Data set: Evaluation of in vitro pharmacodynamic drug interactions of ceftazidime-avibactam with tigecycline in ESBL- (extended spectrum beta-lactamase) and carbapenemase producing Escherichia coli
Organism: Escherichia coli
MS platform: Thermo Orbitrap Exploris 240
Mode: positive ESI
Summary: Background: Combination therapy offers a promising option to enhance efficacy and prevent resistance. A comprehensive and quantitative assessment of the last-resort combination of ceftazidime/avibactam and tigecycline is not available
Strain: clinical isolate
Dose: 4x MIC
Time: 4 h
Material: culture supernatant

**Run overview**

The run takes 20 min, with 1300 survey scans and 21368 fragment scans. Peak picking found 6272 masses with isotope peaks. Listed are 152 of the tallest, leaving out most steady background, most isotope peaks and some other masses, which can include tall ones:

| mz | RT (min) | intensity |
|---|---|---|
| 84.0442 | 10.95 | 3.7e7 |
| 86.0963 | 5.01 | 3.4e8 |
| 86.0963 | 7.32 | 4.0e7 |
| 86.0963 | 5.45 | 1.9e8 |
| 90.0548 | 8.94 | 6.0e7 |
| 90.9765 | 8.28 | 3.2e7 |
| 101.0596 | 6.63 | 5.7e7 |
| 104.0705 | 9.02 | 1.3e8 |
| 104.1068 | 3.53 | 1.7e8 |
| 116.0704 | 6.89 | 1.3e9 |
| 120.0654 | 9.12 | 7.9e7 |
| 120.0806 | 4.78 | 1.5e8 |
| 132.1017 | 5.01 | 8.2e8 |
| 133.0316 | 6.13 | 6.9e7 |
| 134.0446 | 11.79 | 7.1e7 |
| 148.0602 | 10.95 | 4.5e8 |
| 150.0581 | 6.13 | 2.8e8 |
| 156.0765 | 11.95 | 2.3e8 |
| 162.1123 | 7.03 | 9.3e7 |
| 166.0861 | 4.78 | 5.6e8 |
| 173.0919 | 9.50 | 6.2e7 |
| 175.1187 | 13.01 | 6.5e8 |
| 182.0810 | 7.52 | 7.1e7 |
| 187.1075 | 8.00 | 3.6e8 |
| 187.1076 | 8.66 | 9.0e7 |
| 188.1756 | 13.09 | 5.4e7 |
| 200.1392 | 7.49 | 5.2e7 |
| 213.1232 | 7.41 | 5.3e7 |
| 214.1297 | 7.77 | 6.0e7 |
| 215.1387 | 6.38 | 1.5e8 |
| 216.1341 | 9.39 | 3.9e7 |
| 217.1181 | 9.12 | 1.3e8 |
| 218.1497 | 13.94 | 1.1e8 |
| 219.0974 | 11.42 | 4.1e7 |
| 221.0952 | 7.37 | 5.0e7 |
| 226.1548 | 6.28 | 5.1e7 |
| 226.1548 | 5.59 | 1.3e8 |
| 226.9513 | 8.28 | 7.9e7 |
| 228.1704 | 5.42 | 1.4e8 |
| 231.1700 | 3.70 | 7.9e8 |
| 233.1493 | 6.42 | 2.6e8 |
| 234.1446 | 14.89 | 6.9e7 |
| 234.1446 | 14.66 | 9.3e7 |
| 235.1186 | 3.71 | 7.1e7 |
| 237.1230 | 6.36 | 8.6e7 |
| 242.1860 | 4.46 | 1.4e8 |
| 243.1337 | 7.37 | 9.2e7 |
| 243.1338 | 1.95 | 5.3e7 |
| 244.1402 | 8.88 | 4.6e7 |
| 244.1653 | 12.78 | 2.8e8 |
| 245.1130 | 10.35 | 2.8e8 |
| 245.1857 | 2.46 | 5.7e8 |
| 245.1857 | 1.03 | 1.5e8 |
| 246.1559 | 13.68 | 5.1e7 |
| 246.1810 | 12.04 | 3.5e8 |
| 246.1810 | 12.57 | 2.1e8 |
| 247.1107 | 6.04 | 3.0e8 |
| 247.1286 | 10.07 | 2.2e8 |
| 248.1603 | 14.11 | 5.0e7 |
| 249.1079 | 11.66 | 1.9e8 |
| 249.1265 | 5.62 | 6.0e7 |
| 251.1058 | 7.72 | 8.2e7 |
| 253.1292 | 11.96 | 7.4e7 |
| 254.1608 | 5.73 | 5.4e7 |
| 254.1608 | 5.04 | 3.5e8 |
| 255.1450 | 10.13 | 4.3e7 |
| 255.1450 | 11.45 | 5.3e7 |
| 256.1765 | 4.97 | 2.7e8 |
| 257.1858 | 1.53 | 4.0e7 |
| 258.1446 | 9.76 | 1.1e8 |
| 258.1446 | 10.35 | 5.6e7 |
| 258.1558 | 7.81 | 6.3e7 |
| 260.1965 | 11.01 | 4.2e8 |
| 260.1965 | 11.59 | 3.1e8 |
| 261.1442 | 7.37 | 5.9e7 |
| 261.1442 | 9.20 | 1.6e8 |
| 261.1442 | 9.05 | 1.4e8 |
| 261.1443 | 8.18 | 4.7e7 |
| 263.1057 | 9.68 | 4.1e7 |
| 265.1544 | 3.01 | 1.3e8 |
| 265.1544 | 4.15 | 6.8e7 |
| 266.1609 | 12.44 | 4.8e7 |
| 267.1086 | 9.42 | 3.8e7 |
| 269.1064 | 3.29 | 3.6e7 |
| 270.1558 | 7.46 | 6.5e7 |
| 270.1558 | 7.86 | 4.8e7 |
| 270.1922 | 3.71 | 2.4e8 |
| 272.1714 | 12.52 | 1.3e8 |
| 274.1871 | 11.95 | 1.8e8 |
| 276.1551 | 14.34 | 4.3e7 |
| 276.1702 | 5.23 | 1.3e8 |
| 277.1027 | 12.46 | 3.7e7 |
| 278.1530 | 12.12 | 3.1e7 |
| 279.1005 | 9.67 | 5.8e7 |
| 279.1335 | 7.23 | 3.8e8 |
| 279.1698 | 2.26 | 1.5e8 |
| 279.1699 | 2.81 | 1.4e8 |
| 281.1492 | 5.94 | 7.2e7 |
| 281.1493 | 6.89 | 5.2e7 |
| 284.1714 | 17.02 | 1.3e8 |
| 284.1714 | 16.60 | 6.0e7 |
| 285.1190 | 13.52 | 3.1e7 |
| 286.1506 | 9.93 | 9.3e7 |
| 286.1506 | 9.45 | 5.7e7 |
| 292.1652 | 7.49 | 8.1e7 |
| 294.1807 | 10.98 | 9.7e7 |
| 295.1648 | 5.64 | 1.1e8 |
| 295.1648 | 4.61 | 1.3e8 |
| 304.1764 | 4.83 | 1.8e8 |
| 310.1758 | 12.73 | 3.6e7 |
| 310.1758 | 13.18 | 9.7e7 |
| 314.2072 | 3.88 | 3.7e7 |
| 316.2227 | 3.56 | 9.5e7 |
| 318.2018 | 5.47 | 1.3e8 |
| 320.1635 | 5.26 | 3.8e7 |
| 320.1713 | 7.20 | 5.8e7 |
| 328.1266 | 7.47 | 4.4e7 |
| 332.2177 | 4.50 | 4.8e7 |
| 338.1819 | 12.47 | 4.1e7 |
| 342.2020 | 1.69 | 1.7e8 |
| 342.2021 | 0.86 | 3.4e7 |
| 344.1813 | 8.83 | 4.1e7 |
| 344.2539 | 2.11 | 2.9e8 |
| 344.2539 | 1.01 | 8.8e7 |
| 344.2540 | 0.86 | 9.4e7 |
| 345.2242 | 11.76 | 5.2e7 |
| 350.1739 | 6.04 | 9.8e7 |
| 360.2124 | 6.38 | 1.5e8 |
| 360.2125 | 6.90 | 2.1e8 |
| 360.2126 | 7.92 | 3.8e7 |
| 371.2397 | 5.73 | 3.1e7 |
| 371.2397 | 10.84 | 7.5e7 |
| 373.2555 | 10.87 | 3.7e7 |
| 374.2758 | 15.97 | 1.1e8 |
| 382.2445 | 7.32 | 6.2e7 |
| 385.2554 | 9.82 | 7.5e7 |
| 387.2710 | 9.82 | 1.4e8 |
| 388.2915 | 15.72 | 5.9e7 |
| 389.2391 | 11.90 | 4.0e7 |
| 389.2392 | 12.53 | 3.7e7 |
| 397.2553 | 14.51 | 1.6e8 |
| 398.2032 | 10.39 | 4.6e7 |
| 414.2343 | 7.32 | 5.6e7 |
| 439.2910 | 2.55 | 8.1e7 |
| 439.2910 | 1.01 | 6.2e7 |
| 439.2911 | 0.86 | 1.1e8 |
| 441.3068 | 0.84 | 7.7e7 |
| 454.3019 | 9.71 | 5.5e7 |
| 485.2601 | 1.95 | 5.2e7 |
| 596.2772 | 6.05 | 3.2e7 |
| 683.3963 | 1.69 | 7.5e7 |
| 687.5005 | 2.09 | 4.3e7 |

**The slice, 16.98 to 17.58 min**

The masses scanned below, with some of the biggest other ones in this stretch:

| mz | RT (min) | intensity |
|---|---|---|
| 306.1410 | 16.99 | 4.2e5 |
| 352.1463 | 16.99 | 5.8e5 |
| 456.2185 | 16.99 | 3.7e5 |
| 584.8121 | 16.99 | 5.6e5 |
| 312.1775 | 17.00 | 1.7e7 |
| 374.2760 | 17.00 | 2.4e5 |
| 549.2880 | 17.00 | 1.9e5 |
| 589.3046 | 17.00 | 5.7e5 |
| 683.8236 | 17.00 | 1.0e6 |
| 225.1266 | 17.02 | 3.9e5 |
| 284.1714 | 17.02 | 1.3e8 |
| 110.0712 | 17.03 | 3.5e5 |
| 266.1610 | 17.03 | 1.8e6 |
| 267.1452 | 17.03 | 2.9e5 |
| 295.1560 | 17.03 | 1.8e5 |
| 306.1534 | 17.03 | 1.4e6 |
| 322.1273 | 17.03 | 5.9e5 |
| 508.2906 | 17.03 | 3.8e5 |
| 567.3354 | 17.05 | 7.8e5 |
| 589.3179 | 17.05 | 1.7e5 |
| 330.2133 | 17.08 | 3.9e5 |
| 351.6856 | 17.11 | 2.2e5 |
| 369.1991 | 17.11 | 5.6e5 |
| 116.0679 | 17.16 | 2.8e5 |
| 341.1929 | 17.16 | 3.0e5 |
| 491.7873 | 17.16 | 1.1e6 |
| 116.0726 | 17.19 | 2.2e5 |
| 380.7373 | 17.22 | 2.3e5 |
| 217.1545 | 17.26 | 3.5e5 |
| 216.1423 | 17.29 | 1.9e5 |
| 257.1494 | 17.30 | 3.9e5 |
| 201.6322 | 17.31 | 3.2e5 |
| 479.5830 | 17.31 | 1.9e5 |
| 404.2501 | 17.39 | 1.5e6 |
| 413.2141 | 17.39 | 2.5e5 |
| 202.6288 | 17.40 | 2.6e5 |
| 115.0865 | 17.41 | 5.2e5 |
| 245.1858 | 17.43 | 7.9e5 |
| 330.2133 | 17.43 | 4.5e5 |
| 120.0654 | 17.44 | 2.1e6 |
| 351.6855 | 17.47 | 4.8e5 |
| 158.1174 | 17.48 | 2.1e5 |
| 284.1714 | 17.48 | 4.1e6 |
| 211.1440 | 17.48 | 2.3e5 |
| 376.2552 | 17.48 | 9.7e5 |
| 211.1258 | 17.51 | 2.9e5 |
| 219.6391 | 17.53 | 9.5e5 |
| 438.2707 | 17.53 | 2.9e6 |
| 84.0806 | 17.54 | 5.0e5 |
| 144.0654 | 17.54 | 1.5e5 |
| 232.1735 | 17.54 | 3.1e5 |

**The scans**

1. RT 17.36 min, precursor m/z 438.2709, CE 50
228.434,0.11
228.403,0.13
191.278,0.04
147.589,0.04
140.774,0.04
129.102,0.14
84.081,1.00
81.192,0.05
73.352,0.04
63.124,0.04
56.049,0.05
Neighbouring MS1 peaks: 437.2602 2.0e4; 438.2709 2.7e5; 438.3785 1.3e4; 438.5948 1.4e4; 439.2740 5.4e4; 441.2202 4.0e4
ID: Best ion formula, uncertain: C21H36N5O5+.
Assigned peaks: 129.102 = C6H13N2O+; 84.081 = C5H10N+; 56.049 = C3H6N+
Candidates for C21H35N5O5 [M+H]+, with the chance of each: 0.20 Lysyl-tyrosyl-lysine acetate, NCCCCC(N)C(=O)NC(Cc1ccc(O)cc1)C(=O)NC(CCCCN)C(=O)O; 0.05 Lys-Lys-Tyr, NCCCCC(N)C(=O)NC(CCCCN)C(=O)NC(Cc1ccc(O)cc1)C(=O)O; 0.75 other

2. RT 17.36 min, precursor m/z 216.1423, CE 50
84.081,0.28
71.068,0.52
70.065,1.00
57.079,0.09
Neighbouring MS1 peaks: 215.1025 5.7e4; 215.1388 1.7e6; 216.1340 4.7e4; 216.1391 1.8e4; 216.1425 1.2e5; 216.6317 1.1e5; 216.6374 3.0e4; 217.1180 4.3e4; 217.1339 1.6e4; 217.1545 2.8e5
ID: Likely H-Pro-Val-OH, CC(C)C(NC(=O)C1CCCN1)C(=O)O or a close isomer (C10H18N2O3, [M+H]+). Likely class: Carboxylic acids and derivatives. What was isolated is the M+1 isotope of that ion. The spectrum may be mixed.

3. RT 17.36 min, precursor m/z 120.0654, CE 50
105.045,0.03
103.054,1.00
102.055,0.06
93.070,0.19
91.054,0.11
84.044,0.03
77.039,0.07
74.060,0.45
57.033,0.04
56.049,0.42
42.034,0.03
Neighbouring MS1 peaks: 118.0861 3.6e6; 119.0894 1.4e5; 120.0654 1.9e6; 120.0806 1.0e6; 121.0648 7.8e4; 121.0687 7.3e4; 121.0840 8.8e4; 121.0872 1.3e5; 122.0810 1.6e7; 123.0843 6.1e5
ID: Ion formula C4H10NO3+; adduct and structure open.

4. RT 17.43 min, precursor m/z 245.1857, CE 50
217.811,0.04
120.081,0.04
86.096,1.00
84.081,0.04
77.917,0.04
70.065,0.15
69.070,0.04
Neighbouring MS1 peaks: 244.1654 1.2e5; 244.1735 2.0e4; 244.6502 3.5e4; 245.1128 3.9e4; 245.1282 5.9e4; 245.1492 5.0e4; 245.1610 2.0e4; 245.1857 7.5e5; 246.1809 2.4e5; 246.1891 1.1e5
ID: Tentatively H-Leu-Ile-OH, CCC(C)C(NC(=O)C(N)CC(C)C)C(=O)O or a related isomer (C12H24N2O3, [M+H]+). Likely class: Carboxylic acids and derivatives.
Assigned peaks: 86.096 = C5H12N+ (C7H13NO3 lost); 84.081 = C5H10N+ (C7H15NO3 lost); 70.065 = C4H8N+ (C8H17NO3 lost)

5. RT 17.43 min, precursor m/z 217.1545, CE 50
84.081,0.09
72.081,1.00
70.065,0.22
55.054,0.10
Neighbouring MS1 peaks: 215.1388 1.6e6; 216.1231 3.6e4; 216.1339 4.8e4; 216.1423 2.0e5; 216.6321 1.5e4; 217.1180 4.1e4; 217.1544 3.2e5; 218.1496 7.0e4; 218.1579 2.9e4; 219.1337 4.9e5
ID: Ion C10H21N2O3+, likely [M+H]+ of C10H20N2O3; structure open.
Assigned peaks: 84.081 = C5H10N+ (C5H11NO3 lost); 72.081 = C4H10N+ (C6H11NO3 lost); 70.065 = C4H8N+ (C6H13NO3 lost); 55.054 = C4H7+ (C6H14N2O3 lost)
Candidates for C10H20N2O3 [M+H]+, with the chance of each: 0.13 Valylvaline, CC(C)C(N)C(=O)NC(C(=O)O)C(C)C; 0.87 other

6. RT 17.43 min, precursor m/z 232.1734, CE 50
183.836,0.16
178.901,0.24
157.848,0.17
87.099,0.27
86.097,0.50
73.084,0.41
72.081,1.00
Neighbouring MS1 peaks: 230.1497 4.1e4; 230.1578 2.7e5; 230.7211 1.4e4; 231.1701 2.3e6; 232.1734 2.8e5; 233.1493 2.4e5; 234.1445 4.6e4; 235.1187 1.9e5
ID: Tentatively ValylIsoleucine, CCC(C)C(NC(=O)C(N)C(C)C)C(=O)O or a related isomer (C11H22N2O3, [M+H]+). Likely class: Carboxylic acids and derivatives. What was isolated is the M+1 isotope of that ion.

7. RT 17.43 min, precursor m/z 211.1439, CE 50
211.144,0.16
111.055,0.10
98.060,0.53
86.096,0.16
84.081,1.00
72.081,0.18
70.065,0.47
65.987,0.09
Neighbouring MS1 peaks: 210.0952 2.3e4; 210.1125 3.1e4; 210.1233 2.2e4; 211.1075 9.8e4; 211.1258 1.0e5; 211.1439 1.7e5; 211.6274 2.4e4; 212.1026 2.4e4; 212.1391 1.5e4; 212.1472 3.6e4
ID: Ion C11H19N2O2+, likely [M+H]+ of C11H18N2O2; structure open. The spectrum may be mixed.
Assigned peaks: 211.144 = C11H19N2O2+ (precursor); 111.055 = C5H7N2O+ (C6H12O lost); 98.060 = C5H8NO+ (C6H11NO lost); 86.096 = C5H12N+ (C6H7NO2 lost); 84.081 = C5H10N+ (C6H9NO2 lost); 72.081 = C4H10N+ (C7H9NO2 lost); 70.065 = C4H8N+ (C7H11NO2 lost)
Candidates for C11H18N2O2 [M+H]+, with the chance of each: 0.25 Cyclo(proline-leucine), CC(C)CC1NC(=O)C2CCCN2C1=O; 0.07 CC(C)C1C(=O)N2CCCC2C(=O)N1C; 0.68 other

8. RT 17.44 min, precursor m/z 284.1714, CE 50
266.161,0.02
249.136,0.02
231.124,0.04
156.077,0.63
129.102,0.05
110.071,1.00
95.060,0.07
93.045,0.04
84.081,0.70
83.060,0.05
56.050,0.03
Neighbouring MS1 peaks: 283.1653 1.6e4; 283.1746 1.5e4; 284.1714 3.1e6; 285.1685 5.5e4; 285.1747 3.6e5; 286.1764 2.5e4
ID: Tentatively Histidinyl-Lysine, NCCCCC(NC(=O)C(N)Cc1c[nH]cn1)C(=O)O or a related isomer (C12H21N5O3, [M+H]+). Likely class: Carboxylic acids and derivatives.
Assigned peaks: 156.077 = C6H10N3O2+ (C6H12N2O lost); 129.102 = C6H13N2O+ (C6H9N3O2 lost); 110.071 = C5H8N3+ (C7H14N2O3 lost); 95.060 = C5H7N2+ (C7H15N3O3 lost); 84.081 = C5H10N+; 83.060 = C4H7N2+
Candidates for C12H21N5O3 [M+H]+, with the chance of each: 0.33 Histidinyl-Lysine, NCCCCC(NC(=O)C(N)Cc1c[nH]cn1)C(=O)O; 0.14 lysylhistidine, NCCCCC(N)C(=O)NC(Cc1cnc[nH]1)C(=O)O; 0.53 other

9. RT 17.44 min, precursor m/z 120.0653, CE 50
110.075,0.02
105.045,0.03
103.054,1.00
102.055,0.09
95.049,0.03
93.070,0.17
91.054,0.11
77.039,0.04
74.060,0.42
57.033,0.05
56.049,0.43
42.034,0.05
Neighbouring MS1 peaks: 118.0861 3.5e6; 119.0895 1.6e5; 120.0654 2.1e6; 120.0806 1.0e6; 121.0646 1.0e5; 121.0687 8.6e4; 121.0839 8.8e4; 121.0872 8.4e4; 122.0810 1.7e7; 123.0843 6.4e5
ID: Ion formula C4H10NO3+; adduct and structure open.

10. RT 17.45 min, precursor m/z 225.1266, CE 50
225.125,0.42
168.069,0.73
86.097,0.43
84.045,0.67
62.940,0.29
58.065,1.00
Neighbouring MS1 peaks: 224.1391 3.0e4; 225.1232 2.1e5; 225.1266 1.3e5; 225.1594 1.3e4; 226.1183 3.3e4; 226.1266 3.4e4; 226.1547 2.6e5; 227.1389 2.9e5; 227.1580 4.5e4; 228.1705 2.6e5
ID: Best ion formula, uncertain: C8H21N2O3S+. The spectrum may be mixed.
Assigned peaks: 225.125 = C8H21N2O3S+ (precursor); 168.069 = C5H14NO3S+ (C3H7N lost); 86.097 = C5H12N+ (C3H9NO3S lost); 84.045 = C4H6NO+; 58.065 = C3H8N+ (C5H13NO3S lost)
Candidates for C8H21N2O3S [M]+, with the chance of each: 0.24 3-aminopropyl-dimethyl-(3-sulfopropyl)azanium, C[N+](C)(CCCN)CCCS(=O)(=O)O; 0.76 other

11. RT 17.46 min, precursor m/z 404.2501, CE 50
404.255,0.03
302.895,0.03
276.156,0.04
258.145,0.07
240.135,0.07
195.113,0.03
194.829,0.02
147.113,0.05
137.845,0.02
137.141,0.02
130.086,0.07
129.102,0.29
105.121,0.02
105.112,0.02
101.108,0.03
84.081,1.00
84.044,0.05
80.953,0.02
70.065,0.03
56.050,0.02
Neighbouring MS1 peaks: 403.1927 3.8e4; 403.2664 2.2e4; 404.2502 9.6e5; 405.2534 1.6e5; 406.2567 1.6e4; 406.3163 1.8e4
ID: Tentatively lysylglutamyllysine, NCCCCC(N)C(=O)NC(CCC(=O)O)C(=O)NC(CCCCN)C(=O)O or a related isomer (C17H33N5O6, [M+H]+). Likely class: Polypeptides.
Assigned peaks: 404.255 = C17H34N5O6+ (precursor); 276.156 = C11H22N3O5+ (C6H12N2O lost); 258.145 = C11H20N3O4+ (C6H14N2O2 lost); 147.113 = C6H15N2O2+; 130.086 = C6H12NO2+; 129.102 = C6H13N2O+; 84.081 = C5H10N+; 84.044 = C4H6NO+

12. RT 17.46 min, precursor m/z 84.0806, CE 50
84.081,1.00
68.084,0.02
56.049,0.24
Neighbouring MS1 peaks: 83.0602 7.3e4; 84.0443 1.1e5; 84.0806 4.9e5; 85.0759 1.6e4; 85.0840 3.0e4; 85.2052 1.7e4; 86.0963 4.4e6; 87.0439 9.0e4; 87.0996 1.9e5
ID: Ion C5H10N+, likely [M+H]+ of C5H9N; structure open. A better scan would help confirm this.
Assigned peaks: 84.081 = C5H10N+ (precursor); 56.049 = C3H6N+ (C2H4 lost)
Candidates for C5H9N [M+H]+, with the chance of each: 0.31 Pentanenitrile, CCCCC#N; 0.03 2-Methylbutyronitrile, CCC(C)C#N; 0.66 other

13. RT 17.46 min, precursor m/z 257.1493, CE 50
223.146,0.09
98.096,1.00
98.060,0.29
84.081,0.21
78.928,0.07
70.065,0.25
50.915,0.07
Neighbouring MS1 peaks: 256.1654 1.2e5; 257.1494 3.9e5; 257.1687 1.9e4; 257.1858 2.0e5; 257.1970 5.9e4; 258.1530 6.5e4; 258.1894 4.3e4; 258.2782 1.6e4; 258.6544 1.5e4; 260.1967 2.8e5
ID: Ion C12H21N2O4+, likely [M+H]+ of C12H20N2O4; structure open. Likely class: Carboxylic acids and derivatives.
Assigned peaks: 98.096 = C6H12N+ (C6H9NO4 lost); 98.060 = C5H8NO+ (C7H13NO3 lost); 84.081 = C5H10N+ (C7H11NO4 lost); 70.065 = C4H8N+ (C8H13NO4 lost)
Candidates for C12H20N2O4 [M+H]+, with the chance of each: 0.10 CCC(C)C(NC(=O)CN1CCCC1=O)C(=O)O; 0.06 CC(C)CC(NC(=O)C1CCCN1C=O)C(=O)O (in silico); 0.05 CCC(C)C(NC(=O)C1CCCN1C=O)C(=O)O (in silico); 0.03 CC(C)CC(NC(=O)CN1CCCC1=O)C(=O)O; 0.76 other

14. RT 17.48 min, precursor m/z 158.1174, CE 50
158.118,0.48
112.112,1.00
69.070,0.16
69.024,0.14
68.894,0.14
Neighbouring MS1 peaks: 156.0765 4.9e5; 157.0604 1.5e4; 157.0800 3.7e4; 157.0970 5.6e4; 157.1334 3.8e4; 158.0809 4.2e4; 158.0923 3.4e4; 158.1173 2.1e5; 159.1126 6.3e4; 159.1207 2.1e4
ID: Ion C8H16NO2+, likely [M+H]+ of C8H15NO2; structure open. Likely class: Carboxylic acids and derivatives.
Assigned peaks: 158.118 = C8H16NO2+ (precursor); 112.112 = C7H14N+ (CH2O2 lost); 69.070 = C5H9+ (C3H7NO2 lost)

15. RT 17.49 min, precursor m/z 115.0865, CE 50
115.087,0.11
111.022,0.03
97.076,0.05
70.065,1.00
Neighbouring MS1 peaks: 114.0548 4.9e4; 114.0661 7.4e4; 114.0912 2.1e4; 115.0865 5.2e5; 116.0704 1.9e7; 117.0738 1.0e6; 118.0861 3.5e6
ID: Ion formula C5H11N2O+; adduct and structure open. Likely class: Carboxylic acids and derivatives.
Assigned peaks: 115.087 = C5H11N2O+ (precursor); 97.076 = C5H9N2+ (H2O lost); 70.065 = C4H8N+ (CH3NO lost)

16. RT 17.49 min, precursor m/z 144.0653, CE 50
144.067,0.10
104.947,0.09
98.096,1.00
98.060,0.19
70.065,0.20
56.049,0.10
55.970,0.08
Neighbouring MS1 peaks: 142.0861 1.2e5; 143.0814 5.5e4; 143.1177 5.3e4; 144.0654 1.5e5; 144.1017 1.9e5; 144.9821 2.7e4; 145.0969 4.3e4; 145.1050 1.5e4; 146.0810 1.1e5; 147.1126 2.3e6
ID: Ion C6H10NO3+, likely [M+H]+ of C6H9NO3; structure open. Some main peaks are unassigned, so the spectrum may be mixed. The spectrum may be mixed.

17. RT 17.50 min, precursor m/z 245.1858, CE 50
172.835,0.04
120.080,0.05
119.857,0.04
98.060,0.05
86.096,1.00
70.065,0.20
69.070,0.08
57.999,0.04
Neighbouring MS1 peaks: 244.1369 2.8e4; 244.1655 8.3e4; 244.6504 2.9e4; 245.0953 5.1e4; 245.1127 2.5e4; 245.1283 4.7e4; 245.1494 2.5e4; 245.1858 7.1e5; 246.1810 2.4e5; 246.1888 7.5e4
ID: Tentatively H-Leu-Ile-OH, CCC(C)C(NC(=O)C(N)CC(C)C)C(=O)O or a related isomer (C12H24N2O3, [M+H]+). Likely class: Carboxylic acids and derivatives.
Assigned peaks: 120.080 = C8H10N+; 98.060 = C5H8NO+ (C7H17NO2 lost); 86.096 = C5H12N+ (C7H13NO3 lost); 70.065 = C4H8N+ (C8H17NO3 lost); 69.070 = C5H9+ (C7H16N2O3 lost)

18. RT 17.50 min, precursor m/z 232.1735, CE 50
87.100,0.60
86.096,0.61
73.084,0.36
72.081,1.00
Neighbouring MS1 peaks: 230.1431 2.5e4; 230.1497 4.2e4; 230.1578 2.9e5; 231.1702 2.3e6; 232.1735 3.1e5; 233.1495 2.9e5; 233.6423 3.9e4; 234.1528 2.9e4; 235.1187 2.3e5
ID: Tentatively ValylIsoleucine, CCC(C)C(NC(=O)C(N)C(C)C)C(=O)O or a related isomer (C11H22N2O3, [M+H]+). Likely class: Carboxylic acids and derivatives. What was isolated is the M+1 isotope of that ion.

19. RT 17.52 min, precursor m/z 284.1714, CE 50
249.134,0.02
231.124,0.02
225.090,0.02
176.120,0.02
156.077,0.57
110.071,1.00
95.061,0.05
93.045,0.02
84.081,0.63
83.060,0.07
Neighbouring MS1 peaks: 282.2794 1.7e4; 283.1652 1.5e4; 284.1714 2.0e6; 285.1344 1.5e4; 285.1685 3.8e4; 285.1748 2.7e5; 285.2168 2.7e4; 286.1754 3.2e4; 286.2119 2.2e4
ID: Likely lysylhistidine, NCCCCC(N)C(=O)NC(Cc1cnc[nH]1)C(=O)O or a close isomer (C12H21N5O3, [M+H]+). Likely class: Carboxylic acids and derivatives.
Assigned peaks: 156.077 = C6H10N3O2+ (C6H12N2O lost); 110.071 = C5H8N3+ (C7H14N2O3 lost); 95.061 = C5H7N2+ (C7H15N3O3 lost); 84.081 = C5H10N+; 83.060 = C4H7N2+

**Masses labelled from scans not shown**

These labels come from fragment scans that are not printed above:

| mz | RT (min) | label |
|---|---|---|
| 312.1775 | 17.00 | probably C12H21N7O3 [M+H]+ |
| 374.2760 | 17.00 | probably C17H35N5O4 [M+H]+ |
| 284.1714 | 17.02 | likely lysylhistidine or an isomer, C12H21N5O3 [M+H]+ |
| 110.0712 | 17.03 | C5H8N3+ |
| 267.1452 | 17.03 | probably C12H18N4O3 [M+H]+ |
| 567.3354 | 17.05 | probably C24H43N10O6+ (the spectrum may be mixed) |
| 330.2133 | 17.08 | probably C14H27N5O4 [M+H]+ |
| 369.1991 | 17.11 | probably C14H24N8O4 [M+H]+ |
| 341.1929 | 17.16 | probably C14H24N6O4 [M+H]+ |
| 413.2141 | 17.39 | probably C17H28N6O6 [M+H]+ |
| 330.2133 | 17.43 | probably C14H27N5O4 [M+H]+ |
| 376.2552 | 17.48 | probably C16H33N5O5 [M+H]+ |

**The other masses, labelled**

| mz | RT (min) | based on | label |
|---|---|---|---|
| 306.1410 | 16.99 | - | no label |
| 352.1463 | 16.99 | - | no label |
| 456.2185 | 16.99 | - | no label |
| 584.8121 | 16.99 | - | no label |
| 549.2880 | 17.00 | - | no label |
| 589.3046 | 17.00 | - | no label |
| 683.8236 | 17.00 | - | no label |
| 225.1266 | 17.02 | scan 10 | tentatively C8H21N2O3S+ (the spectrum may be mixed) |
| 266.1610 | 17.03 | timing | probably [M+H-H2O]+ of the molecule that gives 284.1714 (likely lysylhistidine or an isomer) |
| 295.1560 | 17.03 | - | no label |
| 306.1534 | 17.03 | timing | probably [M+Na]+ of the molecule that gives 284.1714 (likely lysylhistidine or an isomer) |
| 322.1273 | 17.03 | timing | probably [M+K]+ of the molecule that gives 284.1714 (likely lysylhistidine or an isomer) |
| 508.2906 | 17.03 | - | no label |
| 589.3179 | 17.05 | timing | probably [2M+Na]+ of the molecule that gives 284.1714 (likely lysylhistidine or an isomer) |
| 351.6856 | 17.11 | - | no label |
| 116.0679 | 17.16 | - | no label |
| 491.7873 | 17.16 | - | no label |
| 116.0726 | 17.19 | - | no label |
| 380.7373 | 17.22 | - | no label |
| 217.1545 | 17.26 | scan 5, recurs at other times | probably C10H20N2O3 [M+H]+ (perhaps background, or a peak's tail) |
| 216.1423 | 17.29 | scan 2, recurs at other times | perhaps an isotope peak of C10H19N2O3+ (perhaps background, or a peak's tail) |
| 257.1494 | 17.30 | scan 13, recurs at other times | probably C12H20N2O4 [M+H]+ (perhaps background, or a peak's tail) |
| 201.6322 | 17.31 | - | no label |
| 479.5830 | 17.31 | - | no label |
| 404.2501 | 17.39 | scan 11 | tentatively lysylglutamyllysine or an isomer, C17H33N5O6 [M+H]+ |
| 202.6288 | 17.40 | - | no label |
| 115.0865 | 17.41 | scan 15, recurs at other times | C5H11N2O+ (perhaps background, or a peak's tail) |
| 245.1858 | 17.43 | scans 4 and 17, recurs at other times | tentatively H-Leu-Ile-OH or an isomer, C12H24N2O3 [M+H]+ (perhaps background, or a peak's tail) |
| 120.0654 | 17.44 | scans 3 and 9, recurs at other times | probably C4H10NO3+ (perhaps background, or a peak's tail) |
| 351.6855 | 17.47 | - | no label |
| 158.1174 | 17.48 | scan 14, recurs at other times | probably C8H15NO2 [M+H]+ (perhaps background, or a peak's tail) |
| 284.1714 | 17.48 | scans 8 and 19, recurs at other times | likely lysylhistidine or an isomer, C12H21N5O3 [M+H]+ (perhaps background, or a peak's tail) |
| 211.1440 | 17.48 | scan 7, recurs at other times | probably C11H18N2O2 [M+H]+ (the spectrum may be mixed) (perhaps background, or a peak's tail) |
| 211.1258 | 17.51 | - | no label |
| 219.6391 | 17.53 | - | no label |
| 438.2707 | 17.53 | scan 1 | tentatively C21H36N5O5+ |
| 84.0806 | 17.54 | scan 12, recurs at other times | probably C5H9N [M+H]+ (perhaps background, or a peak's tail) |
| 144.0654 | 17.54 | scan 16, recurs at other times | probably C6H9NO3 [M+H]+ (the spectrum may be mixed) (perhaps background, or a peak's tail) |
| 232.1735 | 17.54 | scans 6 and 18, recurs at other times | perhaps an isotope peak of C11H23N2O3+ (perhaps background, or a peak's tail) |

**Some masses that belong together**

- At 17.02 min, 5 masses probably come from one molecule, likely lysylhistidine or an isomer (C12H21N5O3): 284.1714 [M+H]+, 306.1534 [M+Na]+, 322.1273 [M+K]+, 266.1610 [M+H-H2O]+ and 589.3179 [2M+Na]+.